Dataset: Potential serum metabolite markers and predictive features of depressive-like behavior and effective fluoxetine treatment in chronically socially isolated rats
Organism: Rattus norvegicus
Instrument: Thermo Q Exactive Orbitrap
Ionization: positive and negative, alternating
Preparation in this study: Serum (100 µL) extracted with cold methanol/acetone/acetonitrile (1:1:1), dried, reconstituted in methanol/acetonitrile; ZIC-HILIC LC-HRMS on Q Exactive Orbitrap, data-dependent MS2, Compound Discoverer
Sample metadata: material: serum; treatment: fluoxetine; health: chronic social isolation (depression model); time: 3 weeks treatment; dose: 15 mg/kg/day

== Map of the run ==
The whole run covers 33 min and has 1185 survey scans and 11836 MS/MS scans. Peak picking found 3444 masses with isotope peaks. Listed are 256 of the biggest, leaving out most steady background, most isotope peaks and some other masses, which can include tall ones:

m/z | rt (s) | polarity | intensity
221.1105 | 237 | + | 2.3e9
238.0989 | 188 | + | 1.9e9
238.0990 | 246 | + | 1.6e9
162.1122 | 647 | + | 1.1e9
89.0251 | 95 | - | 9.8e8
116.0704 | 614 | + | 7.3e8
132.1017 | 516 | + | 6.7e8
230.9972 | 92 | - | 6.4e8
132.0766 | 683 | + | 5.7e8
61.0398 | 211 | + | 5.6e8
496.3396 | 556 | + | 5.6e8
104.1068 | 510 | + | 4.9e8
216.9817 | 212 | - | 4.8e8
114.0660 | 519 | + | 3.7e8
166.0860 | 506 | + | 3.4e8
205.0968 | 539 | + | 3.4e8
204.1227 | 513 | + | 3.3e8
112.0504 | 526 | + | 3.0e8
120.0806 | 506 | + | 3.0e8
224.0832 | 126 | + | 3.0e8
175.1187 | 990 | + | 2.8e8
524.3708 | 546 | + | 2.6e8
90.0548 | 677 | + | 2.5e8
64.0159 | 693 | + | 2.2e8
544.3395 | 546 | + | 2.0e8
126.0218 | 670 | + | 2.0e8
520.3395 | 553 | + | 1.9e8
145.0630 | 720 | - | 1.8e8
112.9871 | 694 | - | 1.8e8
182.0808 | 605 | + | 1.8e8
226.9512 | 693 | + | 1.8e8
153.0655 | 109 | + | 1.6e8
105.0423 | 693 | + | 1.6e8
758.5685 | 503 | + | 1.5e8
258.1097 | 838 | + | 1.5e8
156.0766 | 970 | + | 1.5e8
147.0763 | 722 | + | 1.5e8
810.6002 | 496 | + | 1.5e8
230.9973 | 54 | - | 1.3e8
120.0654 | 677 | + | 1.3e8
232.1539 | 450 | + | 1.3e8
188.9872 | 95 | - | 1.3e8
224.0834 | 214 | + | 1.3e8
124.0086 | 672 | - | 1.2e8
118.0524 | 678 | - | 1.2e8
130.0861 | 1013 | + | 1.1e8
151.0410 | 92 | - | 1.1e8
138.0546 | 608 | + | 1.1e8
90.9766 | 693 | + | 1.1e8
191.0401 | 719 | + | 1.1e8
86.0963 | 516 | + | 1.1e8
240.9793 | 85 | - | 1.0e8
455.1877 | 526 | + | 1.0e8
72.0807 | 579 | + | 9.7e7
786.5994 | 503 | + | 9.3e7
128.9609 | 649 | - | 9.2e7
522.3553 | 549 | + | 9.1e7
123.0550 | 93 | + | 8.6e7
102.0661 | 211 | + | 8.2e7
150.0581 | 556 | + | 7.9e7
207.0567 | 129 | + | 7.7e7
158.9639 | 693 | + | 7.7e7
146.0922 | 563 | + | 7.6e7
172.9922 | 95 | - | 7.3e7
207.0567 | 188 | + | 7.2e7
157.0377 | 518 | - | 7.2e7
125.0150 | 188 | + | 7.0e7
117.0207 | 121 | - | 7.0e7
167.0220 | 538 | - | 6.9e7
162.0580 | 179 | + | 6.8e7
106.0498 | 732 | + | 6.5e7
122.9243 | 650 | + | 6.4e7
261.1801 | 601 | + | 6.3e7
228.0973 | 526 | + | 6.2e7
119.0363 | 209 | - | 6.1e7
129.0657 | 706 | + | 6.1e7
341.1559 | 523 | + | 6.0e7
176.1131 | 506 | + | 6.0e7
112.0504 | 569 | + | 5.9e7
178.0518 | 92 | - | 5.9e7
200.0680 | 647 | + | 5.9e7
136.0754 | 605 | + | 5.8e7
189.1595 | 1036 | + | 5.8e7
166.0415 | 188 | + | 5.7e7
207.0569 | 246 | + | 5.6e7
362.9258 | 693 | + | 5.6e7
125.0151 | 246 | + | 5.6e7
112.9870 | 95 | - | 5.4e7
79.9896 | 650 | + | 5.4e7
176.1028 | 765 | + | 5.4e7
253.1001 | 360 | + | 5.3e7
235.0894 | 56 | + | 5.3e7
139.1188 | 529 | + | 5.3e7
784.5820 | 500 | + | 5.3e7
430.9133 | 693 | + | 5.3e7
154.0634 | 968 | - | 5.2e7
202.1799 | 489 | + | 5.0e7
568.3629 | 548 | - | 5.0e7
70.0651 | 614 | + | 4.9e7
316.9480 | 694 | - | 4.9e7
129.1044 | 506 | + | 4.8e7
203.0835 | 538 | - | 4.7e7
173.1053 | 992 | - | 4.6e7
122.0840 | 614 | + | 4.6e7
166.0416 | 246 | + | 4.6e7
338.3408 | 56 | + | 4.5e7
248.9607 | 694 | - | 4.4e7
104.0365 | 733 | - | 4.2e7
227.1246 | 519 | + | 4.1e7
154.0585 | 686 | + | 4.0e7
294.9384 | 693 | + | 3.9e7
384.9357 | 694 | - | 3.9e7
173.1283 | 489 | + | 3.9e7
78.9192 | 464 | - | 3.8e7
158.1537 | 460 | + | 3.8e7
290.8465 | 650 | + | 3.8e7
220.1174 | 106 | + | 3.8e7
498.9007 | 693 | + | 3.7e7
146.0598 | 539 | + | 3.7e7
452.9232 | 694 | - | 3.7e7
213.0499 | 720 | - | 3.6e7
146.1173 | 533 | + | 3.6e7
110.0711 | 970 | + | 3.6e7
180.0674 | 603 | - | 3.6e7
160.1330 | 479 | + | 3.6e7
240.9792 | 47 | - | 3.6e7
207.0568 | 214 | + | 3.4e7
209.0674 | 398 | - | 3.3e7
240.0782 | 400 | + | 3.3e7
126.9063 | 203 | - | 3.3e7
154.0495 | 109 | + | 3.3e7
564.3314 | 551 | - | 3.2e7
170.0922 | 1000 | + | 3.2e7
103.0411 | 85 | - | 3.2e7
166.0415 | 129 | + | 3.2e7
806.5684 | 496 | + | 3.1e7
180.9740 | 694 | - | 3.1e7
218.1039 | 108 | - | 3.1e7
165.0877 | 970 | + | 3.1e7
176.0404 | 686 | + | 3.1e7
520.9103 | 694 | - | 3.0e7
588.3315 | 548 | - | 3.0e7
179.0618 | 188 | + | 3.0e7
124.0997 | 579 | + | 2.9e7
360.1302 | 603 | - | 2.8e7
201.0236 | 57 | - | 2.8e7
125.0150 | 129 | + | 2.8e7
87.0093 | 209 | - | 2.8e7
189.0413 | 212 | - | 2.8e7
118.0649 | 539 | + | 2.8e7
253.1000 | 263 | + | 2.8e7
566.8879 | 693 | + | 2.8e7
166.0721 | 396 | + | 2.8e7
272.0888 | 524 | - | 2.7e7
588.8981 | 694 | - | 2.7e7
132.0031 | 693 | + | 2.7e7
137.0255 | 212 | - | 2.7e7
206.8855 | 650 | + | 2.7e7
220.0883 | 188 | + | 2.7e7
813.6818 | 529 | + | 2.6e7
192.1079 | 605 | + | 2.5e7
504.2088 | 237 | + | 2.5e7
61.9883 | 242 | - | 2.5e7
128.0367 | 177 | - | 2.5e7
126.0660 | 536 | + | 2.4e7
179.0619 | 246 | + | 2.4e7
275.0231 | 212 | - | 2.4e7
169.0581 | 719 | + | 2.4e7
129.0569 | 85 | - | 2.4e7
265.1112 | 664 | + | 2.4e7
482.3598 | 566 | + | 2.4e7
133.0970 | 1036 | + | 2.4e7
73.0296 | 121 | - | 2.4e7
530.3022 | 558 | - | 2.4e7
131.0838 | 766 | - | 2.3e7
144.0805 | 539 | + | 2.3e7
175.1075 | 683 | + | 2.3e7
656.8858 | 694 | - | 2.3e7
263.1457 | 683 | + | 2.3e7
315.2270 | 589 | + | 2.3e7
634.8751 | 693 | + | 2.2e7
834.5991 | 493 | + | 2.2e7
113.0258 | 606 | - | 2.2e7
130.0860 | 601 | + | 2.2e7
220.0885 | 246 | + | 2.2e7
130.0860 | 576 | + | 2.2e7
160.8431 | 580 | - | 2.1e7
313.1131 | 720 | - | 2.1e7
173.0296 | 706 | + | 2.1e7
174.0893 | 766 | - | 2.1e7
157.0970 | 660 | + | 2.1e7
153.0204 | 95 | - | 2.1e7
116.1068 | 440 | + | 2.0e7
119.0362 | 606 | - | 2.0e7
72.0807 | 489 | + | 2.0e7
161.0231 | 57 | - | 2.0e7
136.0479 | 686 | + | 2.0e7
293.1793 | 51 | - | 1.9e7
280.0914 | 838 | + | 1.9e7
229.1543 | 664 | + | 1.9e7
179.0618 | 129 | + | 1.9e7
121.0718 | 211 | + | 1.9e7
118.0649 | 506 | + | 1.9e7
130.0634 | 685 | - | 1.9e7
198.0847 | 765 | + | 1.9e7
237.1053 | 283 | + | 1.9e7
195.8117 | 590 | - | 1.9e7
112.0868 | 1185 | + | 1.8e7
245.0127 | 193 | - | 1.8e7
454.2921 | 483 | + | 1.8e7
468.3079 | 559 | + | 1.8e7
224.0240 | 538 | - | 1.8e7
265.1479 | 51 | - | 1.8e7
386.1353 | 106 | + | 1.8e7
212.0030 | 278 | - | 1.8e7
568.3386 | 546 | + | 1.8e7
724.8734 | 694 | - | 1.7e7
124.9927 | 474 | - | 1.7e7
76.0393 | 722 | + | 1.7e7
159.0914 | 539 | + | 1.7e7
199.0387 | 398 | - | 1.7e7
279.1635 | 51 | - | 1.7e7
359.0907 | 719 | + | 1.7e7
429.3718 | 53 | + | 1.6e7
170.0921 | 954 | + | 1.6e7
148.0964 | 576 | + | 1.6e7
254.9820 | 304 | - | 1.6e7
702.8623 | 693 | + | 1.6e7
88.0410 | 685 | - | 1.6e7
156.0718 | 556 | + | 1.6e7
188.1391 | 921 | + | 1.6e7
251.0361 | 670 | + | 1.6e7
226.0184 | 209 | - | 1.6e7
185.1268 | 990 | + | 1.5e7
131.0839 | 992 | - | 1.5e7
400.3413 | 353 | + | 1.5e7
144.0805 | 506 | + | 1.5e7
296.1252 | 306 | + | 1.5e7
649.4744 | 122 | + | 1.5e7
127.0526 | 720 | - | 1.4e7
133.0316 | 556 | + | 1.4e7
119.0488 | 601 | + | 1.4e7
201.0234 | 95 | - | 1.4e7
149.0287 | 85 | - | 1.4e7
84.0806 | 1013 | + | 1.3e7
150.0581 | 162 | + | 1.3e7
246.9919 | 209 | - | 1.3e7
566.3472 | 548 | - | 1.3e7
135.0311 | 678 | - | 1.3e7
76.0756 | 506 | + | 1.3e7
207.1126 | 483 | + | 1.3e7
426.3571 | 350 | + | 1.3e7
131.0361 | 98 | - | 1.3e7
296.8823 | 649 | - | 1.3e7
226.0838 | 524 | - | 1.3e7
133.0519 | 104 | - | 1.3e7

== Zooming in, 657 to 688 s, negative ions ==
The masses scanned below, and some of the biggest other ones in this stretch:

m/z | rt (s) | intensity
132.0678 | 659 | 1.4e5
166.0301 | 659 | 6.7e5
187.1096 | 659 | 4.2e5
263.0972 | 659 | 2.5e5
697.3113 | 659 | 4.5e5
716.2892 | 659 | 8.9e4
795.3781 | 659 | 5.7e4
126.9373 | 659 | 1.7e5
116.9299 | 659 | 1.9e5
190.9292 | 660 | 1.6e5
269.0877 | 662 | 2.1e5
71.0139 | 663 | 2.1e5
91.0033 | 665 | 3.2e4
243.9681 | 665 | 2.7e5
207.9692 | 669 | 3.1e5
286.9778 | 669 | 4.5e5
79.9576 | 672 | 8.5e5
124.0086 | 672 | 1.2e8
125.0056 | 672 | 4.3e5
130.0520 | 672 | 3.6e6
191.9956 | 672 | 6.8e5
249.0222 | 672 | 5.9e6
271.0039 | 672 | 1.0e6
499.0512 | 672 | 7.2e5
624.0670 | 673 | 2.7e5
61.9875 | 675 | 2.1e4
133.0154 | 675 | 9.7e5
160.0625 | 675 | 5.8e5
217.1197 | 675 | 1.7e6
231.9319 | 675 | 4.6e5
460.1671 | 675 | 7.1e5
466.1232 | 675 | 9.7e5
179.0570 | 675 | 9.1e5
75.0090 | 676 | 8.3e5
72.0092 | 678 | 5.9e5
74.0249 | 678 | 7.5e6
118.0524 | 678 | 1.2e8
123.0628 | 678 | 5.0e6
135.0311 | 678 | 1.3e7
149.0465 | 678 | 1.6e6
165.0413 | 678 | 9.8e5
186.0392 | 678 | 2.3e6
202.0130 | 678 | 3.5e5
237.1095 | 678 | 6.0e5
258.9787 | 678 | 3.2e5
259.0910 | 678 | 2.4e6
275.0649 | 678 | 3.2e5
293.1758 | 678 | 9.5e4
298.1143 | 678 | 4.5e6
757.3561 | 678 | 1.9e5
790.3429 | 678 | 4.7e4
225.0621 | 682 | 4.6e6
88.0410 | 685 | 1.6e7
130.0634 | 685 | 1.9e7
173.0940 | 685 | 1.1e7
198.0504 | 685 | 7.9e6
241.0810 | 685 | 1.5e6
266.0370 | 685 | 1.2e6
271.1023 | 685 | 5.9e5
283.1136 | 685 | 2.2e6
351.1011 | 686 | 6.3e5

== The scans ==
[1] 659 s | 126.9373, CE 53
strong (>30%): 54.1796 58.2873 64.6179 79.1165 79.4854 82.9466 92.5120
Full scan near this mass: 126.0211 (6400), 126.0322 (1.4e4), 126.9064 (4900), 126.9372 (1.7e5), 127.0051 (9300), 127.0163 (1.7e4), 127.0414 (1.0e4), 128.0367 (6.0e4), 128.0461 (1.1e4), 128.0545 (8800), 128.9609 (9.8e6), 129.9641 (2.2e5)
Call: Reads as inorganic or metal-containing ion. This scan alone may not settle the call.

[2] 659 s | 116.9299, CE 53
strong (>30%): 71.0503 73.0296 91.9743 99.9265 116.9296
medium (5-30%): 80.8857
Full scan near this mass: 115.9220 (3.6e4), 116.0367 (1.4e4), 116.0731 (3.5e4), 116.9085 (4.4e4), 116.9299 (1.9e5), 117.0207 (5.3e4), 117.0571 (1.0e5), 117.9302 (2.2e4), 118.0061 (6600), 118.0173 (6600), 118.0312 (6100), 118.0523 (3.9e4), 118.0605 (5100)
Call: Reads as inorganic or metal-containing ion. The spectrum may be mixed.

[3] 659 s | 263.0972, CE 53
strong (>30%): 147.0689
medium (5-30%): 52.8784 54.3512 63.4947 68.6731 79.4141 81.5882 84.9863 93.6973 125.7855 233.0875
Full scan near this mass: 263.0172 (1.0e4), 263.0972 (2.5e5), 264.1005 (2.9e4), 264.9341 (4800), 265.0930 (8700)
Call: Ion C12H15N4OS-, likely [M-H]- of C12H16N4OS; structure open.
Peak assignments: 233.0875 C11H13N4S-; 147.0689 C7H7N4-; 84.9863 C2HN2S-

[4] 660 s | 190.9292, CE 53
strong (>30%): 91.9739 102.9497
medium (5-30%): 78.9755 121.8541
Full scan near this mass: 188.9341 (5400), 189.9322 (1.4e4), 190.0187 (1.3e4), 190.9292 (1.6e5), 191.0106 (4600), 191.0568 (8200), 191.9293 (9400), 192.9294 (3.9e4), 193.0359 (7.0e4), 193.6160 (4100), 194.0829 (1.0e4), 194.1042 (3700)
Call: Reads as inorganic or metal-containing ion.

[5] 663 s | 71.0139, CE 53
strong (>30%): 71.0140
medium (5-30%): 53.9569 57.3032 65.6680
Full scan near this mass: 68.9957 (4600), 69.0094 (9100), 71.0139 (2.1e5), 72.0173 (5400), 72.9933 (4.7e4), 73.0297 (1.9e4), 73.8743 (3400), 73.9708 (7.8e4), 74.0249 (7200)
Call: Best ion formula, uncertain: C3H3O2-. Another ion of the same compound would help confirm this.

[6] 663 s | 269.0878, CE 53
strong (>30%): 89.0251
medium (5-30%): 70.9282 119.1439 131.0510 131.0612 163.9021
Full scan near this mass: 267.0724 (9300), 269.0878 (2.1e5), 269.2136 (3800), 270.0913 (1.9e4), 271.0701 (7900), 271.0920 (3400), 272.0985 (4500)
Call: Precursor loses C6H12O6 to 89.0251. Candidate ion formulas, none certain: C9H17O9-, score 0.39.

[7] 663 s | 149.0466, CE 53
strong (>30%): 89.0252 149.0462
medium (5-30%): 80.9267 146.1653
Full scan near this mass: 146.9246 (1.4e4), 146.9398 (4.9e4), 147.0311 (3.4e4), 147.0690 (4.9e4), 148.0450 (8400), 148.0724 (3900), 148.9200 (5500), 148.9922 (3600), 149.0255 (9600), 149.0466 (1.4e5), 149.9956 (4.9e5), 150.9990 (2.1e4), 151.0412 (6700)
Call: Best ion formula, uncertain: C6H5N4O-. Much of the strong signal is not assigned to this ion.

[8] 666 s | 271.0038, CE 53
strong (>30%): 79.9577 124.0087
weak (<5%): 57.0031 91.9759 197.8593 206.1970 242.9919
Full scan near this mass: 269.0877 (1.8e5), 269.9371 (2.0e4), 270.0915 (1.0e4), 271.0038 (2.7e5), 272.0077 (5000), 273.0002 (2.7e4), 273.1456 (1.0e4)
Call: Best ion formula, uncertain: C12H8NaO4S-. Another ion of the same compound would help confirm this.

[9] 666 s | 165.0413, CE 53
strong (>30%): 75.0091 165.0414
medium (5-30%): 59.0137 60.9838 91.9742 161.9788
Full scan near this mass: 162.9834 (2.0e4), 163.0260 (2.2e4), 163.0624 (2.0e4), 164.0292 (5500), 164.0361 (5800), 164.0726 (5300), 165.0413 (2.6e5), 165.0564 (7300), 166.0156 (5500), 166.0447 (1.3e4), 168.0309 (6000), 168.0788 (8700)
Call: Best ion formula, uncertain: C5H9O6-.
Peak assignments: 165.0414 precursor; 75.0091 C2H3O3-; 59.0137 C2H3O2-

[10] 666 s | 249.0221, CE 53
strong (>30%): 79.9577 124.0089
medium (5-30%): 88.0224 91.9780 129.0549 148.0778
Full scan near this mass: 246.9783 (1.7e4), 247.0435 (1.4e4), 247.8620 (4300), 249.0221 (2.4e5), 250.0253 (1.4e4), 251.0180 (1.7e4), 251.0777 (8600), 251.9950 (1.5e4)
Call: Best ion formula, uncertain: C12H9O4S-. This scan alone may not settle the call.

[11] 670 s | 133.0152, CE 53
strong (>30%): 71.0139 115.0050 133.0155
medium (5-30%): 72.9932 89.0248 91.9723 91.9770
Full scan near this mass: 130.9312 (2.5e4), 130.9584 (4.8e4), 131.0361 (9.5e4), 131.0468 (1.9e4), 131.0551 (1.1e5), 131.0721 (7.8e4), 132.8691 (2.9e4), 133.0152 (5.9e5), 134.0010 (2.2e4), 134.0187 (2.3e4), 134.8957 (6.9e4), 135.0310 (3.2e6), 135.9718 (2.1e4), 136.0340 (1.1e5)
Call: Precursor loses H2O to 115.0050.

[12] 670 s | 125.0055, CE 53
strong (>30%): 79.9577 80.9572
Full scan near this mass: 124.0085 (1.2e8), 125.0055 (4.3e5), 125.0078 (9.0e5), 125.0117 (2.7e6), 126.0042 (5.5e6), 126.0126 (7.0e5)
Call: Reads as inorganic or metal-containing ion. The spectrum may be mixed.

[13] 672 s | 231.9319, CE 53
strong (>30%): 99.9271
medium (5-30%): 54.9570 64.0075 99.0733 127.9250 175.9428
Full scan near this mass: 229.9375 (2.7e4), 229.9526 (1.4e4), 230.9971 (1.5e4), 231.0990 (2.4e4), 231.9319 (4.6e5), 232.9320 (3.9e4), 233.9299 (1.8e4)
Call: Reads as inorganic or metal-containing ion.

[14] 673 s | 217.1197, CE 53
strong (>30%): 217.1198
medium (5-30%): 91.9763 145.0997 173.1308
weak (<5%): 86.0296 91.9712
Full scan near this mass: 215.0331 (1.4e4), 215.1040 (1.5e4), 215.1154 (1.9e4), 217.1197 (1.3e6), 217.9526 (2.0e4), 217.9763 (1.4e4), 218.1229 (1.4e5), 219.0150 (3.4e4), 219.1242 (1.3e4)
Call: Ion C9H17N2O4-, likely [M-H]- of C9H18N2O4; structure open. This scan alone may not settle the call.
Peak assignments: 217.1198 precursor; 173.1308 C8H17N2O2-; 145.0997 C6H13N2O2-

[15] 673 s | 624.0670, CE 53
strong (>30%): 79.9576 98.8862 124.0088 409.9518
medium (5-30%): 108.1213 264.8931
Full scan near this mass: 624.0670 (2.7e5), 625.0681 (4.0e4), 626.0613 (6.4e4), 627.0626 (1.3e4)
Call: Reads as inorganic or metal-containing ion.

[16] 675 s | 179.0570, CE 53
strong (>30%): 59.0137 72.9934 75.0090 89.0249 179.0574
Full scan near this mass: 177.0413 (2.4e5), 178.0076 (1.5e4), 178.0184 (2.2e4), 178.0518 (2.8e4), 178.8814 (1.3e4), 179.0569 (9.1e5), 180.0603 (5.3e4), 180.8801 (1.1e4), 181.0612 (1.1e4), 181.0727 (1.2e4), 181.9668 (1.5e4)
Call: Composition C6H11O6-; not identified further.
Peak assignments: 179.0574 precursor; 89.0249 C3H5O3-; 75.0090 C2H3O3-; 72.9934 C2HO3-; 59.0137 C2H3O2-

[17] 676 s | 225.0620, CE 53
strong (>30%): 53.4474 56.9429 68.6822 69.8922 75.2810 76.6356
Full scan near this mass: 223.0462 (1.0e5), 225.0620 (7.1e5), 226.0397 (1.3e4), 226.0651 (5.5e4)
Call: Best ion formula, uncertain: C7H13O8-. Another ion of the same compound would help confirm this. Much of the strong signal is not assigned to this ion.

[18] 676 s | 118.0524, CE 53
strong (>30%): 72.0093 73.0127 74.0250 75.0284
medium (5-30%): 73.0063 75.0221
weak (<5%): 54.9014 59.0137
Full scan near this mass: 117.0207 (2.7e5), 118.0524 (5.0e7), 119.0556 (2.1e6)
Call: Unknown.

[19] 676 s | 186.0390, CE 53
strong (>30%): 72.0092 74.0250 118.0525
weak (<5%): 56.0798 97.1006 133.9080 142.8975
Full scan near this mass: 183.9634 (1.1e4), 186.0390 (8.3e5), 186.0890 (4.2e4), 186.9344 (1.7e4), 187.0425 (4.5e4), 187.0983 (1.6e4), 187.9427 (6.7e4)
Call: No annotation.

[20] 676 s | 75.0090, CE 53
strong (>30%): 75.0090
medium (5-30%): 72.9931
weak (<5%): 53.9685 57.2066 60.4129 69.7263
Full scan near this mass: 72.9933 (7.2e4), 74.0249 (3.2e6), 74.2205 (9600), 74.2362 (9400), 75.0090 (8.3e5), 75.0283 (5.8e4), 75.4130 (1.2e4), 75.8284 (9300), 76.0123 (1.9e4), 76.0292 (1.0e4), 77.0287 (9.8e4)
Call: Composition C2H3O3-; not identified further. This scan alone may not settle the call.

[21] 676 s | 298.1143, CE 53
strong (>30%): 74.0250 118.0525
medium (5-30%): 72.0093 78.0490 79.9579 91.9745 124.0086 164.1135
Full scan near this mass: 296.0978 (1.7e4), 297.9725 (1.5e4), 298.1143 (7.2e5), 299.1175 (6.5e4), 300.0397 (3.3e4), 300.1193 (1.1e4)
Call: Precursor loses C6H12O6 to 118.0525.

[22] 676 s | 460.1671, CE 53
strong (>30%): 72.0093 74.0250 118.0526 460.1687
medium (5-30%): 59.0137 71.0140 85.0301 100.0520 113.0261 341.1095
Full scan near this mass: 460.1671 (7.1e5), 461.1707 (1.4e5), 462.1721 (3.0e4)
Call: Not annotated.

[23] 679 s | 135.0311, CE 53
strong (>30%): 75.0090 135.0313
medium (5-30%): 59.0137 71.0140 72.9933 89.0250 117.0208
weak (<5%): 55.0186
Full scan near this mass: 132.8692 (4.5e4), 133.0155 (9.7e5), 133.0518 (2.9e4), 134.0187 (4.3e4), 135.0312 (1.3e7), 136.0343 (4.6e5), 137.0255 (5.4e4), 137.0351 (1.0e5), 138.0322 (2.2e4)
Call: Best ion formula, uncertain: C5H3N4O-. This scan alone may not settle the call. Much of the strong signal is not assigned to this ion.

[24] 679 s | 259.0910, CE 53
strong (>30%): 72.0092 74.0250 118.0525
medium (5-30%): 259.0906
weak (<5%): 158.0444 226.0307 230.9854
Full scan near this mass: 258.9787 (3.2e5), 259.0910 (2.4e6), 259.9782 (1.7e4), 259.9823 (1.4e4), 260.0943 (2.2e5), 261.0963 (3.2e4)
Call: No confident match or formula.

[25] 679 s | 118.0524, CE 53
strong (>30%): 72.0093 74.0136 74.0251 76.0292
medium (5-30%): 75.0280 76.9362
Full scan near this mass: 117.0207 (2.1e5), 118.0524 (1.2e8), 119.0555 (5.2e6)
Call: No confident match or formula.

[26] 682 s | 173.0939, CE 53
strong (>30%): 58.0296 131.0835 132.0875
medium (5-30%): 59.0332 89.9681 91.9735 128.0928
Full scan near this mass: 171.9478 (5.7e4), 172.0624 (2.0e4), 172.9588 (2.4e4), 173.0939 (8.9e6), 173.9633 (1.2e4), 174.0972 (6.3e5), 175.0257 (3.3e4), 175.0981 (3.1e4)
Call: Best ion formula, uncertain: C7H13N2O3-. Much of the strong signal is not assigned to this ion.

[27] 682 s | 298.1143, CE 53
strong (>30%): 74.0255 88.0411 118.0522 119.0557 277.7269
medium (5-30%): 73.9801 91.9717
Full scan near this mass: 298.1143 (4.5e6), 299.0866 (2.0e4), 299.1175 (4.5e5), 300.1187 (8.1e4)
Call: Composition C10H20NO9-; not identified further. This scan alone may not settle the call.
Peak assignments: 118.0522 C4H8NO3-; 88.0411 C3H6NO2-; 74.0255 C2H4NO2-
Possible structures for C9H19NO7 [M+HCOO]- (probability): CC(O)C(N)C(=O)OCC(O)C(O)C(O)CO (in silico), p=14%; other, p=86%

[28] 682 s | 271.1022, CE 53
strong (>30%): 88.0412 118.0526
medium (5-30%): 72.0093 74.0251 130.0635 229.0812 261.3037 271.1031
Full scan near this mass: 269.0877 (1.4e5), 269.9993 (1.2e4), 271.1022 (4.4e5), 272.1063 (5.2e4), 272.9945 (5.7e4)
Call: Not annotated.

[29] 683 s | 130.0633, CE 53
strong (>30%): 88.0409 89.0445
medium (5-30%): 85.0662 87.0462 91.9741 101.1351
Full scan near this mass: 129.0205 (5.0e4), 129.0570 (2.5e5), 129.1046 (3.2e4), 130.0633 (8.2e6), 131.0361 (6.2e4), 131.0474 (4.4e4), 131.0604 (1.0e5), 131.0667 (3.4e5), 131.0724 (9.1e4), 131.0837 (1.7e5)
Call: Not annotated.

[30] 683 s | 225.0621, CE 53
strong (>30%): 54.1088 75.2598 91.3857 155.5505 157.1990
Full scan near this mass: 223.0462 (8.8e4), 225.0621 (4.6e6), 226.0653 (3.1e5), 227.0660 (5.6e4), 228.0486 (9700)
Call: Best ion formula, uncertain: C8H9N4O4-. Another ion of the same compound would help confirm this. Much of the strong signal is not assigned to this ion.

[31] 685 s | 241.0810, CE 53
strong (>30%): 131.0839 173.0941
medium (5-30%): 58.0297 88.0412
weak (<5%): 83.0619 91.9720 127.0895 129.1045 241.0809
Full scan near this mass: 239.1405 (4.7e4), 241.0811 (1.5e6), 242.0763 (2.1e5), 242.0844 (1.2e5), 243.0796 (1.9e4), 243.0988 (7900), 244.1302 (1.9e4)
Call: Best ion formula, uncertain: C8H14N2NaO5-. Another ion of the same compound would help confirm this.
Peak assignments: 241.0809 precursor; 173.0941 C7H13N2O3-; 129.1045 C6H13N2O-; 88.0412 C3H6NO2-; 58.0297 C2H4NO-

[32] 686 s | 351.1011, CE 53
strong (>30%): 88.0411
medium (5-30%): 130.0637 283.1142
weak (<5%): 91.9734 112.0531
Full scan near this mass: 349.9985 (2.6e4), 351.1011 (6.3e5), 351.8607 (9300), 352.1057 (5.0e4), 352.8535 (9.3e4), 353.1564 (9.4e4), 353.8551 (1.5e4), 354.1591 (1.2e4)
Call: Candidate ion formulas, none certain: C16H19N2O5S-, score 0.70. The first would be C16H20N2O5S as [M-H]-.

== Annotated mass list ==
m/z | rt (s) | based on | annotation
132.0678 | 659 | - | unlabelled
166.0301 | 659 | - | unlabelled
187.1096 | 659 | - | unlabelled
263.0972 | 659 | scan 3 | probably C12H16N4OS [M-H]-
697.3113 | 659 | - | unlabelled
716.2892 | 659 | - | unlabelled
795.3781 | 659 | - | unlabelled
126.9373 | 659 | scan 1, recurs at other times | probably an inorganic or metal-containing ion (perhaps background, or a peak's tail)
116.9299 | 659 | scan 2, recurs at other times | probably an inorganic or metal-containing ion (perhaps background, or a peak's tail)
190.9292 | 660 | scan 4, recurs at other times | probably an inorganic or metal-containing ion (perhaps background, or a peak's tail)
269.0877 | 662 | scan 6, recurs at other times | unlabelled (perhaps background, or a peak's tail)
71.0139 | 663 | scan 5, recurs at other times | tentatively C3H3O2- (perhaps background, or a peak's tail)
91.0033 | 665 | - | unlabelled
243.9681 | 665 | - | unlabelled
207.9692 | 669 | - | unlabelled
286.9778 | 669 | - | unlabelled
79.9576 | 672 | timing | probably an in-source fragment of the molecule that gives 249.0222 (tentatively C12H10O4S)
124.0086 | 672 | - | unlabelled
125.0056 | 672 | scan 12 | probably an inorganic or metal-containing ion
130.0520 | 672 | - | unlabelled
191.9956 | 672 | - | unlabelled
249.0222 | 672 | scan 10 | tentatively C12H9O4S-, which with 271.0039, 499.0512 and 79.9576 fits [M-H]- of C12H10O4S
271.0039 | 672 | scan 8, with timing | probably [M+Na-2H]- of the molecule that gives 249.0222 (tentatively C12H10O4S)
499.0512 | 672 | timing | probably [2M-H]- of the molecule that gives 249.0222 (tentatively C12H10O4S)
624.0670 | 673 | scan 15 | probably an inorganic or metal-containing ion
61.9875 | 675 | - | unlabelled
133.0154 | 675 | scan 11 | unlabelled
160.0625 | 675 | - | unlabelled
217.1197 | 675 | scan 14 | probably C9H18N2O4 [M-H]-
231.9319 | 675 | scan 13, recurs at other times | probably an inorganic or metal-containing ion (perhaps background, or a peak's tail)
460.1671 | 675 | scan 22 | unlabelled
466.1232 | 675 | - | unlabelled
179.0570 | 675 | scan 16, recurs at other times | C6H11O6- (perhaps background, or a peak's tail)
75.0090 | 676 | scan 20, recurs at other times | probably C2H3O3- (perhaps background, or a peak's tail)
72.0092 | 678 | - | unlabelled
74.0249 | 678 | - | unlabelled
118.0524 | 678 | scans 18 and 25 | unlabelled
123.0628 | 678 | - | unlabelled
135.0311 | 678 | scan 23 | tentatively C5H3N4O- (the spectrum may be mixed)
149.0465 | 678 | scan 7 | tentatively C6H5N4O- (the spectrum may be mixed)
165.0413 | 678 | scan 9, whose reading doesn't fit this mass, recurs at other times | unlabelled (perhaps background, or a peak's tail)
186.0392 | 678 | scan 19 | unlabelled
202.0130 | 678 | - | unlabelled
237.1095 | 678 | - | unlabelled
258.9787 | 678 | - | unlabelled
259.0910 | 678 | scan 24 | unlabelled
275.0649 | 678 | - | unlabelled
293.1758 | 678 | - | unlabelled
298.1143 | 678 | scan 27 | probably C10H20NO9-
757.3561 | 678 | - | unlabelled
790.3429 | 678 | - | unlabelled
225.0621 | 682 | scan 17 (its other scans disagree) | tentatively C7H13O8- (the spectrum may be mixed)
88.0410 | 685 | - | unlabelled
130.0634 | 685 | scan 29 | unlabelled
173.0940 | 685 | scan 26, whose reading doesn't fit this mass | unlabelled
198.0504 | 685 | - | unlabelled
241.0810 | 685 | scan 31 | tentatively C8H14N2NaO5-
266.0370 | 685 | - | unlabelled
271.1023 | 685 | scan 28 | unlabelled
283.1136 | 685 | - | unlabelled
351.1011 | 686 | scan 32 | unlabelled

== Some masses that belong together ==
- At 672 s, 4 masses probably come from one molecule, C12H10O4S: 249.0222 [M-H]-, 271.0039 [M+Na-2H]-, 499.0512 [2M-H]- and 79.9576 fragment.